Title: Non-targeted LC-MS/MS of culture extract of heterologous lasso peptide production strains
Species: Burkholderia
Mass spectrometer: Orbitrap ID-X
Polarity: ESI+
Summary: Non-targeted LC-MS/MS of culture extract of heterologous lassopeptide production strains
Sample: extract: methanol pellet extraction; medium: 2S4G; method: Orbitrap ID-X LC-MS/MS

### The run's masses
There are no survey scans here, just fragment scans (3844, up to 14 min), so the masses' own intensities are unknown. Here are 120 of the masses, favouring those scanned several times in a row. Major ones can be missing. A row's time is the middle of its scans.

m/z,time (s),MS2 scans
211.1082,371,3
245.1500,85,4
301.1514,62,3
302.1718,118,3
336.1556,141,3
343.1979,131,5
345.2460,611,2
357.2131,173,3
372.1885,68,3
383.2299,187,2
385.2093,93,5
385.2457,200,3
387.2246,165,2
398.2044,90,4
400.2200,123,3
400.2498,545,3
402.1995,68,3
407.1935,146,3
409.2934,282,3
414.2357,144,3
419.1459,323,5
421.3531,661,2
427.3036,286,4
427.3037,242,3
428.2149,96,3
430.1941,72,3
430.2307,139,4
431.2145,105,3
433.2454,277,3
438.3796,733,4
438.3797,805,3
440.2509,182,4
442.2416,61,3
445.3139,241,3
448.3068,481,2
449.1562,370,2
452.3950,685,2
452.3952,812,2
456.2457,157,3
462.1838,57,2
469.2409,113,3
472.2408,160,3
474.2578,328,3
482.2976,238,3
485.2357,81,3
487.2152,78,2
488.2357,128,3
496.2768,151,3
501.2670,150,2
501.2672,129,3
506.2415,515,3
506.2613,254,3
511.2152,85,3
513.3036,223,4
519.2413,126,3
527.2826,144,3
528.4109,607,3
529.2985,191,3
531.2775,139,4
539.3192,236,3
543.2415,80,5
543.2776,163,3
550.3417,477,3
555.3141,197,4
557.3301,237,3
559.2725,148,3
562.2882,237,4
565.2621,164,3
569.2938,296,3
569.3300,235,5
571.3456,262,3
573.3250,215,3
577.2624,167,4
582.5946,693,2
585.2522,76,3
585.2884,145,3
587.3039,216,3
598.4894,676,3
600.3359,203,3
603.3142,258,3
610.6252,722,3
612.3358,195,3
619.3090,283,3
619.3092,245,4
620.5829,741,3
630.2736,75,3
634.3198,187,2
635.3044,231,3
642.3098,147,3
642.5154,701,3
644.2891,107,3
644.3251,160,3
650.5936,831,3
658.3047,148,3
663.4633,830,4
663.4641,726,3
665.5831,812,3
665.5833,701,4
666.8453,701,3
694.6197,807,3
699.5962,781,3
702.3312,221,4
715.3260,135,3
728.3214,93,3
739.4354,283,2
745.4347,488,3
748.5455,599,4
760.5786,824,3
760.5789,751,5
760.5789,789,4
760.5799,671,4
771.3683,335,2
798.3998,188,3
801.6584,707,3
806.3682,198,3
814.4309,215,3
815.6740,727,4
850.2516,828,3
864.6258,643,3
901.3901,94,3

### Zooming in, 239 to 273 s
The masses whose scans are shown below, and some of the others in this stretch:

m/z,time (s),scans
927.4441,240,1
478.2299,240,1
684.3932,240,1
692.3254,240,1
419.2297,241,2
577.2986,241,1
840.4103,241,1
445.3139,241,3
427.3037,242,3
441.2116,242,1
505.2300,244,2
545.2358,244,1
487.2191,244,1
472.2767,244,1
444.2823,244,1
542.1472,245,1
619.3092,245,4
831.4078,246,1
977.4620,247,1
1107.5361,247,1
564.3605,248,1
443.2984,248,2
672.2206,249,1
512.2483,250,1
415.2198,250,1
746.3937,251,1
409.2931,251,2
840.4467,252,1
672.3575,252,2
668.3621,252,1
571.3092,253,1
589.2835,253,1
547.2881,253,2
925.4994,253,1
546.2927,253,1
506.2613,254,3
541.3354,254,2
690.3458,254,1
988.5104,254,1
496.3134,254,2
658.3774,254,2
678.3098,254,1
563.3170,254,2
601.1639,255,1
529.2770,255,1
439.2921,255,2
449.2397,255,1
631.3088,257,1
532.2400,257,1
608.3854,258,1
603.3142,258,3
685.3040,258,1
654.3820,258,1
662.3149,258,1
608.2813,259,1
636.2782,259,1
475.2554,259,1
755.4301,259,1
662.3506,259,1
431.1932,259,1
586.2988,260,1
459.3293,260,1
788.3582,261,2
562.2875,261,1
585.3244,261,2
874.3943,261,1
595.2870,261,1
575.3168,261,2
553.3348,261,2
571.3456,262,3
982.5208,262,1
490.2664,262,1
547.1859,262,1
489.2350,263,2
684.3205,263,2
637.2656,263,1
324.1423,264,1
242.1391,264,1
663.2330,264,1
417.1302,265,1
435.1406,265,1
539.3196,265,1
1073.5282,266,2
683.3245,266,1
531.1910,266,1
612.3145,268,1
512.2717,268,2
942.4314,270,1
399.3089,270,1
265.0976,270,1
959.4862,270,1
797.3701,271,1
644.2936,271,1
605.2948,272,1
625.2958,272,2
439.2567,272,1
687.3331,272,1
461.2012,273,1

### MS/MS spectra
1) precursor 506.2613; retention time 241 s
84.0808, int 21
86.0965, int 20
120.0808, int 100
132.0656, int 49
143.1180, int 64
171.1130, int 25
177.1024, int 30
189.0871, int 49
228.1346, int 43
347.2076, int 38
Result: Best ion formula, uncertain: C24H36N5O7+. This ion alone may not settle the call.
Annotated peaks: 84.0808 = C5H10N+; 86.0965 = C5H12N+; 120.0808 = C8H10N+; 132.0656 = C5H10NO3+; 143.1180 = C7H15N2O+; 171.1130 = C8H15N2O2+; 177.1024 = C10H13N2O+; 189.0871 = C7H13N2O4+; 228.1346 = C10H18N3O3+

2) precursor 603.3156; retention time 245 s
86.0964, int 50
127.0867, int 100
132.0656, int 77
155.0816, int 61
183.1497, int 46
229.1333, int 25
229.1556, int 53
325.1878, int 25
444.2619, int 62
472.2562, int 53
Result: Ion C29H43N6O8+, likely [M+H]+ of C29H42N6O8; structure open.
Annotated peaks: 86.0964 = C5H12N+; 127.0867 = C6H11N2O+; 132.0656 = C5H10NO3+; 155.0816 = C7H11N2O2+; 183.1497 = C10H19N2O+; 229.1333 = C14H17N2O+; 229.1556 = C11H21N2O3+; 325.1878 = C15H25N4O4+; 472.2562 = C24H34N5O5+

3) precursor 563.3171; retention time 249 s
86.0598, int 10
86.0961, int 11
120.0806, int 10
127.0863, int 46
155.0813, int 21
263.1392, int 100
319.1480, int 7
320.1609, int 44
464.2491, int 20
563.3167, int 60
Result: Fragments with one fitting formula: 155.0813 C7H11N2O2+, 127.0863 C6H11N2O+, 120.0806 C8H10N+, 86.0961 C5H12N+, 86.0598 C4H8NO+. Ranked ion formulas (unconfirmed): C25H44N6NaO7+ 0.09.

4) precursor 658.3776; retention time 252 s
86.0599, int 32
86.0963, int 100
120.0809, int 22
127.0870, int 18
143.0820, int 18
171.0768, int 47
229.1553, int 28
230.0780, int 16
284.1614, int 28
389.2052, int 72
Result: Ion C29H52N7O10+, likely [M+H]+ of C29H51N7O10; structure open. Class: Carboxylic acids and derivatives. This scan alone may not settle the call.
Annotated peaks: 86.0599 = C4H8NO+; 86.0963 = C5H12N+; 120.0809 = C8H10N+; 127.0870 = C6H11N2O+; 143.0820 = C6H11N2O2+; 171.0768 = C7H11N2O3+; 229.1553 = C11H21N2O3+

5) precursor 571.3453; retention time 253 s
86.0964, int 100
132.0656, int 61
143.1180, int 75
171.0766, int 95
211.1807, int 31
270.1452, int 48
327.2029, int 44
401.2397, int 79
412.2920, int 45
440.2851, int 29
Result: Ion C26H47N6O8+, likely [M+H]+ of C26H46N6O8; structure open. Class: Carboxylic acids and derivatives.
Annotated peaks: 86.0964 = C5H12N+; 132.0656 = C5H10NO3+; 143.1180 = C7H15N2O+; 171.0766 = C7H11N2O3+; 211.1807 = C12H23N2O+; 270.1452 = C12H20N3O4+; 327.2029 = C15H27N4O4+; 401.2397 = C18H33N4O6+; 440.2851 = C21H38N5O5+

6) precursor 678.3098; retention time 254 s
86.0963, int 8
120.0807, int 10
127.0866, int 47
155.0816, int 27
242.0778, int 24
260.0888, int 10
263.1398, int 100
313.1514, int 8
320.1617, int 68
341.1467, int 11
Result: Fragments with one fitting formula: 155.0816 C7H11N2O2+, 127.0866 C6H11N2O+, 120.0807 C8H10N+, 86.0963 C5H12N+.

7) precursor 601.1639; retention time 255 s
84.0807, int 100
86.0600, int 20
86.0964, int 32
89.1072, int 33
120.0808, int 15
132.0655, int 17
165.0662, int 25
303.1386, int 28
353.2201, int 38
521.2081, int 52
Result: Fragments with one fitting formula: 132.0655 C5H10NO3+, 120.0808 C8H10N+, 89.1072 C4H13N2+, 86.0964 C5H12N+, 86.0600 C4H8NO+, 84.0807 C5H10N+.

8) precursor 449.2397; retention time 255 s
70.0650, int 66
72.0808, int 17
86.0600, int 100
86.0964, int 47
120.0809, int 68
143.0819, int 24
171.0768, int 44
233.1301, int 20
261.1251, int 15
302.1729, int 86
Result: Ion C22H33N4O6+, likely [M+H]+ of C22H32N4O6; structure open. Class: Carboxylic acids and derivatives.
Annotated peaks: 70.0650 = C4H8N+; 72.0808 = C4H10N+; 86.0600 = C4H8NO+; 86.0964 = C5H12N+; 120.0809 = C8H10N+; 143.0819 = C6H11N2O2+; 171.0768 = C7H11N2O3+

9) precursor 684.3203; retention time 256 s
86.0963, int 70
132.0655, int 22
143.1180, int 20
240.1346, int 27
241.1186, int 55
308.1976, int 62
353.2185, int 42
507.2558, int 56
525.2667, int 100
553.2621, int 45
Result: Fragments with one fitting formula: 143.1180 C7H15N2O+, 132.0655 C5H10NO3+, 86.0963 C5H12N+. Ranked ion formulas (unconfirmed): C28H50N3O16+ 0.16.

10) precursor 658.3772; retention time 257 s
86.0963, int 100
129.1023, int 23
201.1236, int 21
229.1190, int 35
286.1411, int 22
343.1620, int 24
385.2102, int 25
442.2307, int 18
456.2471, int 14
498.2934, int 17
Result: Ion C29H52N7O10+, likely [M+H]+ of C29H51N7O10; structure open. This scan alone may not settle the call.
Annotated peaks: 86.0963 = C5H12N+; 129.1023 = C6H13N2O+; 201.1236 = C9H17N2O3+; 286.1411 = C13H16N7O+; 343.1620 = C14H23N4O6+; 385.2102 = C19H31NO7+•; 442.2307 = C19H32N5O7+; 498.2934 = C23H40N5O7+

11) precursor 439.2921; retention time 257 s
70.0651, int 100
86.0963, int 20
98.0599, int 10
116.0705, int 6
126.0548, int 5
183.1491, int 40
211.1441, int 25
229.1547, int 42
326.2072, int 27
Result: Ion C22H39N4O5+, likely [M+H]+ of C22H38N4O5; structure open. Class: Polypeptides.
Annotated peaks: 70.0651 = C4H8N+; 86.0963 = C5H12N+; 98.0599 = C5H8NO+; 116.0705 = C5H10NO2+; 126.0548 = C6H8NO2+; 183.1491 = C10H19N2O+; 211.1441 = C11H19N2O2+; 229.1547 = C11H21N2O3+; 326.2072 = C16H28N3O4+
Structure candidates for C22H38N4O5 [M+H]+, most likely first: CC(C)CC(N)C(=O)N1CCCC1C(=O)N1CCCC1C(=O)NC(CC(C)C)C(=O)O 0.04; CCC(C)C(NC(=O)C1CCCN1C(=O)C1CCCN1C(=O)C(N)CC(C)C)C(=O)O (in silico) 0.04; CCC(C)C(N)C(=O)N1CCCC1C(=O)N1CCCC1C(=O)NC(C(=O)O)C(C)CC (in silico) 0.03; CCC(C)C(N)C(=O)N1CCCC1C(=O)N1CCCC1C(=O)NC(CC(C)C)C(=O)O (in silico) 0.03; something else 0.86

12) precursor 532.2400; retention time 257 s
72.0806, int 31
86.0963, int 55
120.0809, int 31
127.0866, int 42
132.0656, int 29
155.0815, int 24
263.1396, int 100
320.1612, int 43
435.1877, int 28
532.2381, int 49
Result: Fragments with one fitting formula: 155.0815 C7H11N2O2+, 132.0656 C5H10NO3+, 127.0866 C6H11N2O+, 120.0809 C8H10N+, 86.0963 C5H12N+, 72.0806 C4H10N+.

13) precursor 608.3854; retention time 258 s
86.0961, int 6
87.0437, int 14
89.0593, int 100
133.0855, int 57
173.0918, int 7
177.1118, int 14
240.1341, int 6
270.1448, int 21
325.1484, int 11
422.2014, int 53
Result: [M+NH4]+ of C26H54O14: HO-PEG13-OH, OCCOCCOCCOCCOCCOCCOCCOCCOCCOCCOCCOCCOCCO. Class: Organooxygen compounds.
Annotated peaks: 87.0437 = C4H7O2+; 89.0593 = C4H9O2+ (piece *CCOCCO); 133.0855 = C6H13O3+ (piece *CCOCCOCCO); 177.1118 = C8H17O4+ (piece *CCOCCOCCOCCO); 325.1484 = C13H25O9+
Structure candidates for C26H54O14 [M+NH4]+, most likely first: HO-PEG13-OH, OCCOCCOCCOCCOCCOCCOCCOCCOCCOCCOCCOCCOCCO 0.90; something else 0.10

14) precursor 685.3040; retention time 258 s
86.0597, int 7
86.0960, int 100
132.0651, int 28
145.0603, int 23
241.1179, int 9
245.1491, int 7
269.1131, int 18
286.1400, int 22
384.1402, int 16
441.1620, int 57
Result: Fragments with one fitting formula: 145.0603 C5H9N2O3+, 132.0651 C5H10NO3+, 86.0960 C5H12N+, 86.0597 C4H8NO+.

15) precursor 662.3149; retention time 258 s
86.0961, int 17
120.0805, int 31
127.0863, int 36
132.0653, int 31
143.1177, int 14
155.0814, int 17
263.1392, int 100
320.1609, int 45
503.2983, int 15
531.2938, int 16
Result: Fragments with one fitting formula: 155.0814 C7H11N2O2+, 143.1177 C7H15N2O+, 132.0653 C5H10NO3+, 127.0863 C6H11N2O+, 120.0805 C8H10N+, 86.0961 C5H12N+.

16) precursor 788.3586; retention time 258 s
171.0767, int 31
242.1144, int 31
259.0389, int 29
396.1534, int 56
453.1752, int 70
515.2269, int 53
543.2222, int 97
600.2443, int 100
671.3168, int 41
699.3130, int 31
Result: Fragments with one fitting formula: 171.0767 C7H11N2O3+.

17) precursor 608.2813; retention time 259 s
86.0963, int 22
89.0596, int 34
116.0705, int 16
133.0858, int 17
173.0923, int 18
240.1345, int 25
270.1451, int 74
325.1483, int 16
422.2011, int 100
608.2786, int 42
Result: Ion C28H39N7NaO7+, likely [M+Na]+ of C28H39N7O7; structure open. Class: Polypeptides. This ion alone may not settle the call.
Annotated peaks: 86.0963 = C5H12N+; 116.0705 = C5H10NO2+; 173.0923 = C7H13N2O3+; 240.1345 = C11H18N3O3+; 270.1451 = C12H20N3O4+; 325.1483 = C12H22N4NaO5+; 422.2011 = C17H29N5NaO6+; 608.2786 = C28H39N7NaO7+ precursor

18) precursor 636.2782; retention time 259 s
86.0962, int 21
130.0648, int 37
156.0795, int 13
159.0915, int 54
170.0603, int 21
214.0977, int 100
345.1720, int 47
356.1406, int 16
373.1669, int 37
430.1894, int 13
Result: Ion C31H38N7O8+, likely [M+H]+ of C31H37N7O8; structure open. Class: Polypeptides.
Annotated peaks: 86.0962 = C5H12N+; 130.0648 = C9H8N+; 159.0915 = C10H11N2+; 170.0603 = C11H8NO+; 214.0977 = C12H12N3O+; 373.1669 = C22H21N4O2+; 430.1894 = C26H26N2O4+•
Structure candidates for C31H37N7O8 [M+H]+, most likely first: CC(O)C(NC(=O)C(CO)NC(=O)CNC(=O)C(Cc1c[nH]c2ccccc12)NC(=O)C(N)Cc1c[nH]c2ccccc12)C(=O)O (in silico) 0.19; something else 0.81

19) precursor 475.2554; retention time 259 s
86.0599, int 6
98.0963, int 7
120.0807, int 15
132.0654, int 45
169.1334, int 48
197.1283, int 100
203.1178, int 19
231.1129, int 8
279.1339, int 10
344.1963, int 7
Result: Ion C24H35N4O6+, likely [M+H]+ of C24H34N4O6; structure open. Class: Carboxylic acids and derivatives.
Annotated peaks: 86.0599 = C4H8NO+; 98.0963 = C6H12N+; 120.0807 = C8H10N+; 132.0654 = C5H10NO3+; 169.1334 = C9H17N2O+; 197.1283 = C10H17N2O2+; 203.1178 = C12H15N2O+; 231.1129 = C13H15N2O2+; 279.1339 = C14H19N2O4+; 344.1963 = C19H26N3O3+

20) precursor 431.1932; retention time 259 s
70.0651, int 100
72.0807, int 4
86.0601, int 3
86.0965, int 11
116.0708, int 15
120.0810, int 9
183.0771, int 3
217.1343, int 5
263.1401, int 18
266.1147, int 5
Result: Best ion formula, uncertain: C21H27N4O6+.
Annotated peaks: 70.0651 = C4H8N+; 72.0807 = C4H10N+; 86.0965 = C5H12N+; 116.0708 = C5H10NO2+; 120.0810 = C8H10N+; 217.1343 = C13H17N2O+; 263.1401 = C14H19N2O3+

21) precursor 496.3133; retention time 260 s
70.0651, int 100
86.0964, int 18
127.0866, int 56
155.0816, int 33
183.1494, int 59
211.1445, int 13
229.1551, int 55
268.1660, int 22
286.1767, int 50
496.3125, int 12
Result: Ion C24H42N5O6+, likely [M+H]+ of C24H41N5O6; structure open. Class: Polypeptides.
Annotated peaks: 70.0651 = C4H8N+; 86.0964 = C5H12N+; 127.0866 = C6H11N2O+; 155.0816 = C7H11N2O2+; 183.1494 = C10H19N2O+; 211.1445 = C11H19N2O2+; 229.1551 = C11H21N2O3+; 268.1660 = C13H22N3O3+; 286.1767 = C13H24N3O4+; 496.3125 = C24H42N5O6+ precursor

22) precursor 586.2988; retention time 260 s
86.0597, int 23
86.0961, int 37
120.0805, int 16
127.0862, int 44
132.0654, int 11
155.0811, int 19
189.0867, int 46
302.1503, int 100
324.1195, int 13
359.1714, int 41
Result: Appears at about the same time as scan 17, and the two masses fit one molecule, C28H39N7O7, as [M+Na]+ there and [M+H]+ here. The ion is then C28H40N7O7+.
Annotated peaks: 86.0597 = C4H8NO+; 86.0961 = C5H12N+; 120.0805 = C8H10N+; 127.0862 = C6H11N2O+; 132.0654 = C5H10NO3+; 155.0811 = C7H11N2O2+; 189.0867 = C7H13N2O4+; 302.1503 = C16H20N3O3+; 359.1714 = C18H23N4O4+

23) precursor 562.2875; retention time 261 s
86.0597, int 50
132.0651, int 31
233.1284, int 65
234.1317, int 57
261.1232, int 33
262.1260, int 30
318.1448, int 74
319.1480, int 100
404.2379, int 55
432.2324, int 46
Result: Ion C27H40N5O8+, likely [M+H]+ of C27H39N5O8; structure open. This scan alone may not settle the call.
Annotated peaks: 86.0597 = C4H8NO+; 132.0651 = C5H10NO3+; 233.1284 = C13H17N2O2+; 261.1232 = C14H17N2O3+; 318.1448 = C16H20N3O4+; 319.1480 = C11H21N5O6+•; 404.2379 = C18H34N3O7+; 432.2324 = C19H34N3O8+

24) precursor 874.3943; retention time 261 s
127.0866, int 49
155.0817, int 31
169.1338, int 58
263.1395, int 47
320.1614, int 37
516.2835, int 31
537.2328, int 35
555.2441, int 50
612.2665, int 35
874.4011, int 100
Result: Fragments with one fitting formula: 169.1338 C9H17N2O+, 155.0817 C7H11N2O2+, 127.0866 C6H11N2O+.

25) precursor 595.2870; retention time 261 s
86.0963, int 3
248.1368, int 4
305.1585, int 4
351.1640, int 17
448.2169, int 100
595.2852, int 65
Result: Ion C28H40N6NaO7+, likely [M+Na]+ of C28H40N6O7; structure open. Class: Polypeptides.
Annotated peaks: 248.1368 = C11H19N3NaO2+; 351.1640 = C14H24N4NaO5+; 448.2169 = C19H31N5NaO6+; 595.2852 = C28H40N6NaO7+ precursor
Structure candidates for C28H40N6O7 [M+Na]+, most likely first: CC(C)C(NC(=O)C1CCCN1C(=O)CN)C(=O)NCC(=O)N1CCCC1C(=O)NC(Cc1ccccc1)C(=O)O (in silico) 0.20; something else 0.80

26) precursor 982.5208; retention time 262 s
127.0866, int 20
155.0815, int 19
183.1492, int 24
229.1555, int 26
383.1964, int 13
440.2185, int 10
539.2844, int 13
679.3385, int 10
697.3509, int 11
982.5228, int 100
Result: Fragments with one fitting formula: 155.0815 C7H11N2O2+, 127.0866 C6H11N2O+.

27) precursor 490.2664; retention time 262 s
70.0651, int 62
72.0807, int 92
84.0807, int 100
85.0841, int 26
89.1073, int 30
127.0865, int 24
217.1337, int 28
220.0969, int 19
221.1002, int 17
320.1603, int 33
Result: Ion C24H36N5O6+, likely [M+H]+ of C24H35N5O6; structure open. Class: Polypeptides.
Annotated peaks: 70.0651 = C4H8N+; 72.0807 = C4H10N+; 84.0807 = C5H10N+; 89.1073 = C4H13N2+; 127.0865 = C6H11N2O+; 217.1337 = C13H17N2O+; 220.0969 = C12H14NO3+; 320.1603 = C16H22N3O4+

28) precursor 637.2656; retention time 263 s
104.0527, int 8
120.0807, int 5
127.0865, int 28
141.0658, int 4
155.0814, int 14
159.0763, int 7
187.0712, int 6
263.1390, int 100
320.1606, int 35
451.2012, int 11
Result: Ion C28H41N6O9S+, likely [M+H]+ of C28H40N6O9S; structure open.
Annotated peaks: 104.0527 = C4H10NS+; 120.0807 = C8H10N+; 127.0865 = C6H11N2O+; 141.0658 = C6H9N2O2+; 155.0814 = C7H11N2O2+; 159.0763 = C6H11N2O3+; 187.0712 = C7H11N2O4+; 263.1390 = C14H19N2O3+; 320.1606 = C16H22N3O4+
Structure candidates for C28H40N6O9S [M+H]+, most likely first: CC(C)C(NC(=O)C(CS)NC(=O)C(N)CC(=O)O)C(=O)NCC(=O)N1CCCC1C(=O)NC(Cc1ccccc1)C(=O)O (in silico) 0.11; CSCCC(N)C(=O)NC(CC(N)=O)C(=O)NC(CCC(=O)O)C(=O)N1CCCC1C(=O)NC(Cc1ccccc1)C(=O)O (in silico) 0.04; CSCCC(NC(=O)C(CC(N)=O)NC(=O)CCC(N)C(=O)O)C(=O)N1CCCC1C(=O)NC(Cc1ccccc1)C(=O)O (in silico) 0.03; something else 0.82

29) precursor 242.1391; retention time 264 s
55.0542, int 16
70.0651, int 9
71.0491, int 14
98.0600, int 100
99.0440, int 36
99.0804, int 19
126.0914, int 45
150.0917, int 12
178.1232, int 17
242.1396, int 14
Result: The ion is C12H20NO4+.
Annotated peaks: 55.0542 = C4H7+; 70.0651 = C4H8N+; 71.0491 = C4H7O+; 98.0600 = C5H8NO+; 99.0440 = C5H7O2+; 99.0804 = C6H11O+; 126.0914 = C7H12NO+; 150.0917 = C9H12NO+; 178.1232 = C11H16NO+; 242.1396 = C12H20NO4+ precursor

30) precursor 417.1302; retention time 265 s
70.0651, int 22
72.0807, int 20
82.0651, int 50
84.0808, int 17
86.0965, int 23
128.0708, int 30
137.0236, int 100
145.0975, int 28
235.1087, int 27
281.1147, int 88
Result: The ion is C20H21N2O8+. This ion alone may not settle the call.
Annotated peaks: 70.0651 = C4H8N+; 72.0807 = C4H10N+; 82.0651 = C5H8N+; 84.0808 = C5H10N+; 86.0965 = C5H12N+; 128.0708 = C6H10NO2+; 137.0236 = C7H5O3+; 145.0975 = C6H13N2O2+; 235.1087 = C12H15N2O3+

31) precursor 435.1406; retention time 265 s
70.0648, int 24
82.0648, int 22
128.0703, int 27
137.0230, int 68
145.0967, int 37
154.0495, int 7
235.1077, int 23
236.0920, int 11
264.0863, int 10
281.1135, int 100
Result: Ion C20H23N2O9+, likely [M+H]+ of C20H22N2O9; structure open.
Annotated peaks: 70.0648 = C4H8N+; 82.0648 = C5H8N+; 128.0703 = C6H10NO2+; 137.0230 = C7H5O3+; 145.0967 = C6H13N2O2+; 154.0495 = C7H8NO3+; 235.1077 = C12H15N2O3+; 236.0920 = C12H14NO4+; 264.0863 = C13H14NO5+; 281.1135 = C13H17N2O5+

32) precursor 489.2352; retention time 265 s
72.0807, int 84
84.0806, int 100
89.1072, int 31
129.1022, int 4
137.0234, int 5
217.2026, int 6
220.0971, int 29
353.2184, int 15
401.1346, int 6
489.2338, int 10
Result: [M+H]+ of C24H32N4O7, probably Cepaciachelin, NCCCCNC(=O)C(CCCCNC(=O)c1cccc(O)c1O)NC(=O)c1cccc(O)c1O. Class: Benzene and substituted derivatives.
Annotated peaks: 72.0807 = C4H10N+ (piece *CCCCN); 84.0806 = C5H10N+; 89.1072 = C4H13N2+ (piece *NCCCCN); 129.1022 = C6H13N2O+; 137.0234 = C7H5O3+ (piece *C(=O)c1cccc(O)c1O); 217.2026 = C10H25N4O+; 220.0971 = C12H14NO3+; 353.2184 = C17H29N4O4+; 401.1346 = C20H21N2O7+ (piece *C(=O)C(CCCCNC(=O)c1cccc(O)c1O)NC(=O)c1cccc(O)c1O); 489.2338 = C24H33N4O7+ precursor
Structure candidates for C24H32N4O7 [M+H]+, most likely first: Cepaciachelin, NCCCCNC(=O)C(CCCCNC(=O)c1cccc(O)c1O)NC(=O)c1cccc(O)c1O 0.73; something else 0.27

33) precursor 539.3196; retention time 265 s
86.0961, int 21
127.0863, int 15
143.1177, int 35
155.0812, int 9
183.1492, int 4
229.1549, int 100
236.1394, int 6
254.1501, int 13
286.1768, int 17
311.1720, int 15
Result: Ion C25H43N6O7+, likely [M+H]+ of C25H42N6O7; structure open.
Annotated peaks: 86.0961 = C5H12N+; 127.0863 = C6H11N2O+; 143.1177 = C7H15N2O+; 155.0812 = C7H11N2O2+; 183.1492 = C10H19N2O+; 229.1549 = C11H21N2O3+; 236.1394 = C12H18N3O2+; 254.1501 = C12H20N3O3+; 286.1768 = C13H24N3O4+; 311.1720 = C14H23N4O4+

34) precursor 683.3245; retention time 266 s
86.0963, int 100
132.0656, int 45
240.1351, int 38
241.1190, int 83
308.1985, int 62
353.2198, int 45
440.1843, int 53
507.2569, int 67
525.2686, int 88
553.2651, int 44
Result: Fragments with one fitting formula: 132.0656 C5H10NO3+, 86.0963 C5H12N+.

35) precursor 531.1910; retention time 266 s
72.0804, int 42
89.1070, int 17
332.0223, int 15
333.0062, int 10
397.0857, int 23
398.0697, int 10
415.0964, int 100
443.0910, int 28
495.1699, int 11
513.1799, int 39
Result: Formula only (level 4): ion C23H25F2N8O5+; adduct uncertain.
Annotated peaks: 72.0804 = C4H10N+; 89.1070 = C4H13N2+; 397.0857 = C18H11F2N6O3+; 398.0697 = C18H10F2N5O4+; 415.0964 = C18H13F2N6O4+; 443.0910 = C19H13F2N6O5+; 495.1699 = C23H21F2N8O3+; 513.1799 = C23H23F2N8O4+

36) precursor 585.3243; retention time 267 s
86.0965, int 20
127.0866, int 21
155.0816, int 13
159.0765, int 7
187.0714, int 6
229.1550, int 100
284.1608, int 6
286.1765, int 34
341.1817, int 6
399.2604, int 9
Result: Ion C26H45N6O9+, likely [M+H]+ of C26H44N6O9; structure open. Class: Polypeptides.
Annotated peaks: 86.0965 = C5H12N+; 127.0866 = C6H11N2O+; 155.0816 = C7H11N2O2+; 159.0765 = C6H11N2O3+; 187.0714 = C7H11N2O4+; 229.1550 = C11H21N2O3+; 284.1608 = C13H22N3O4+; 286.1765 = C13H24N3O4+

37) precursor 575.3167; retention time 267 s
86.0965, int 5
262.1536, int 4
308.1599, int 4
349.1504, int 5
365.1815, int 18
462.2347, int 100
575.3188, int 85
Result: Tentatively CCC(C)C(NC(=O)C(N)CC(N)=O)C(=O)N1CCCC1C(=O)N1CCCC1C(=O)NC(CC(C)C)C(=O)O or a related isomer (C26H44N6O7, [M+Na]+). Class: Polypeptides. This scan alone may not settle the call.
Annotated peaks: 86.0965 = C5H12N+; 308.1599 = C15H22N3O4+; 349.1504 = C16H21N4O5+; 365.1815 = C17H25N4O5+; 575.3188 = C26H44N6NaO7+ precursor
Structure candidates for C26H44N6O7 [M+Na]+, most likely first: CCC(C)C(NC(=O)C(N)CC(N)=O)C(=O)N1CCCC1C(=O)N1CCCC1C(=O)NC(CC(C)C)C(=O)O 0.35; CCC(C)C(NC(=O)C1CCCN1C(=O)C1CCCN1C(=O)C(NC(=O)C(N)CC(N)=O)C(C)CC)C(=O)O (in silico) 0.03; something else 0.62

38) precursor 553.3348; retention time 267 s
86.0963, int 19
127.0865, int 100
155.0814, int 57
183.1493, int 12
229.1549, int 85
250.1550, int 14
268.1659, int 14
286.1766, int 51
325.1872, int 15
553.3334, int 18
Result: Elutes with scan 37, and together they fit one molecule, C26H44N6O7, as [M+Na]+ there and [M+H]+ here. So this ion is probably C26H45N6O7+.
Annotated peaks: 86.0963 = C5H12N+; 127.0865 = C6H11N2O+; 155.0814 = C7H11N2O2+; 183.1493 = C10H19N2O+; 229.1549 = C11H21N2O3+; 250.1550 = C13H20N3O2+; 268.1659 = C13H22N3O3+; 286.1766 = C13H24N3O4+; 325.1872 = C15H25N4O4+; 553.3334 = C26H45N6O7+ precursor

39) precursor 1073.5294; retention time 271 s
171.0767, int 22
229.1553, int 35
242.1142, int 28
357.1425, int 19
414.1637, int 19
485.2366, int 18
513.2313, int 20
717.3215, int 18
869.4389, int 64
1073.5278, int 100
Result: Fragments with one fitting formula: 171.0767 C7H11N2O3+.

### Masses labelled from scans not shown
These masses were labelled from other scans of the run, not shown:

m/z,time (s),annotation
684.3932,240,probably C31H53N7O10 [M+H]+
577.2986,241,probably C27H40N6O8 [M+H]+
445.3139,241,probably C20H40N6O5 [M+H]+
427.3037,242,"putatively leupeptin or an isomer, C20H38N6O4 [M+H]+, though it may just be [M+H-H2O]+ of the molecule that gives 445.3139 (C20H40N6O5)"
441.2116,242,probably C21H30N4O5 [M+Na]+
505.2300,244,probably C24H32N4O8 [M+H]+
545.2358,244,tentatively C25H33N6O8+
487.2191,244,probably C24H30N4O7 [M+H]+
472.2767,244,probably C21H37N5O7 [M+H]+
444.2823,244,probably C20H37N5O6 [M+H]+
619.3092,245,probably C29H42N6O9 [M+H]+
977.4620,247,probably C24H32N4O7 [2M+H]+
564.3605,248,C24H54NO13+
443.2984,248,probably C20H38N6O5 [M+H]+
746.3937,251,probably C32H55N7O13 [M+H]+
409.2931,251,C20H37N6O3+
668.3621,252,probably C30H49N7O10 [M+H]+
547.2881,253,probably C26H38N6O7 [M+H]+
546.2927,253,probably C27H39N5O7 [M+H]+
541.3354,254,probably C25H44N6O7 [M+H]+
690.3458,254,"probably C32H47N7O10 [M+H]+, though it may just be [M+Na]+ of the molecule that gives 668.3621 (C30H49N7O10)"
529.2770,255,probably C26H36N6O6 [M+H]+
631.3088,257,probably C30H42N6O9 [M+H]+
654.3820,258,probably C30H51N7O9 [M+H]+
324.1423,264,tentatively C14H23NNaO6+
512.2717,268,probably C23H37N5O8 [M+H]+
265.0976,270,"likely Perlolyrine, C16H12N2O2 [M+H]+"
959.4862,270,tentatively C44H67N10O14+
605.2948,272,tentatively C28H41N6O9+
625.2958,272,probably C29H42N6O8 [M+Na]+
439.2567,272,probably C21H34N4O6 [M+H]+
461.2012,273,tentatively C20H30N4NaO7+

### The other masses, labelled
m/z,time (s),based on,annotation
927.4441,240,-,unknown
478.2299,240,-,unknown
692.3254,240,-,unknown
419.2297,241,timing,probably [M+H]+ of the molecule that gives 441.2116 (C21H30N4O5)
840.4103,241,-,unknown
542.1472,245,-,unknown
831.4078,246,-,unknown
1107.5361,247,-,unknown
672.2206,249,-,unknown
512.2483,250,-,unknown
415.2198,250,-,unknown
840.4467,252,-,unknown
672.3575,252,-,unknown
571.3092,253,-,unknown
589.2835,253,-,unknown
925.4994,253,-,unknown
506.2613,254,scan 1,tentatively C24H36N5O7+
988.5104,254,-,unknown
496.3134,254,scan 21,probably C24H41N5O6 [M+H]+
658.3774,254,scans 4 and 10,probably C29H51N7O10 [M+H]+
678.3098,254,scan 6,unknown
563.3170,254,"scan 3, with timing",probably [M+Na]+ of the molecule that gives 541.3354 (C25H44N6O7)
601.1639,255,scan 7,unknown
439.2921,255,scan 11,probably C22H38N4O5 [M+H]+
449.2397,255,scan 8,probably C22H32N4O6 [M+H]+
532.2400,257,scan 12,unknown
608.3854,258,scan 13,"HO-PEG13-OH, C26H54O14 [M+NH4]+, usually a lab contaminant"
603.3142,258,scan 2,probably C29H42N6O8 [M+H]+
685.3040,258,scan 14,unknown
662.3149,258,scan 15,unknown
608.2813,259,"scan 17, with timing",probably [M+Na]+ of the molecule that gives 586.2988 (C28H39N7O7)
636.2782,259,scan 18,probably C31H37N7O8 [M+H]+
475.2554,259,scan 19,probably C24H34N4O6 [M+H]+
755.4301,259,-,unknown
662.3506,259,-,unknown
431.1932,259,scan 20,tentatively C21H27N4O6+
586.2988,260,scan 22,probably C28H39N7O7 [M+H]+
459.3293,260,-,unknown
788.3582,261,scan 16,unknown
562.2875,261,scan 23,probably C27H39N5O8 [M+H]+
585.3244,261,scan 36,probably C26H44N6O9 [M+H]+
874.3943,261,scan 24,unknown
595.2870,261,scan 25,probably C28H40N6O7 [M+Na]+
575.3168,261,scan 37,"tentatively CCC(C)C(NC(=O)C(N)CC(N)=O)C(=O)N1CCCC1C(=O)N1CCCC1C(=O)NC(CC(C)C)C(=O)O or an isomer, C26H44N6O7 [M+Na]+"
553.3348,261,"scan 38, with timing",probably [M+H]+ of the molecule that gives 575.3168 (C26H44N6O7)
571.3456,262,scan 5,probably C26H46N6O8 [M+H]+
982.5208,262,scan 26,unknown
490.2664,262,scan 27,probably C24H35N5O6 [M+H]+
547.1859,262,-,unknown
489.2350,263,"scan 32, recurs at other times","likely Cepaciachelin, C24H32N4O7 [M+H]+ (perhaps background, or a peak's tail)"
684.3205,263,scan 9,unknown
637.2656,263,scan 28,probably C28H40N6O9S [M+H]+
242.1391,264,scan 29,C12H20NO4+
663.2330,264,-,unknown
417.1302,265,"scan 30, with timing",probably [M+H-H2O]+ of the molecule that gives 435.1406 (C20H22N2O9)
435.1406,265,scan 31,probably C20H22N2O9 [M+H]+
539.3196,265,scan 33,probably C25H42N6O7 [M+H]+
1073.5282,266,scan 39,unknown
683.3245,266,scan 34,unknown
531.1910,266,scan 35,C23H25F2N8O5+
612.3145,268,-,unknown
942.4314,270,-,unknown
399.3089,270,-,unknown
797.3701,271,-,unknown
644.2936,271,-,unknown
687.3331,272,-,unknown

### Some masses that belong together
- At 242 s, 2 masses probably come from one molecule, C21H30N4O5: 441.2116 [M+Na]+ and 419.2297 [M+H]+.
- At 254 s, 2 masses probably come from one molecule, C25H44N6O7: 541.3354 [M+H]+ and 563.3170 [M+Na]+.
- At 260 s, 2 masses probably come from one molecule, C28H39N7O7: 586.2988 [M+H]+ and 608.2813 [M+Na]+.
- At 261 s, 2 masses probably come from one molecule, tentatively CCC(C)C(NC(=O)C(N)CC(N)=O)C(=O)N1CCCC1C(=O)N1CCCC1C(=O)NC(CC(C)C)C(=O)O or an isomer (C26H44N6O7): 575.3168 [M+Na]+ and 553.3348 [M+H]+.
- At 265 s, 2 masses probably come from one molecule, C20H22N2O9: 435.1406 [M+H]+ and 417.1302 [M+H-H2O]+.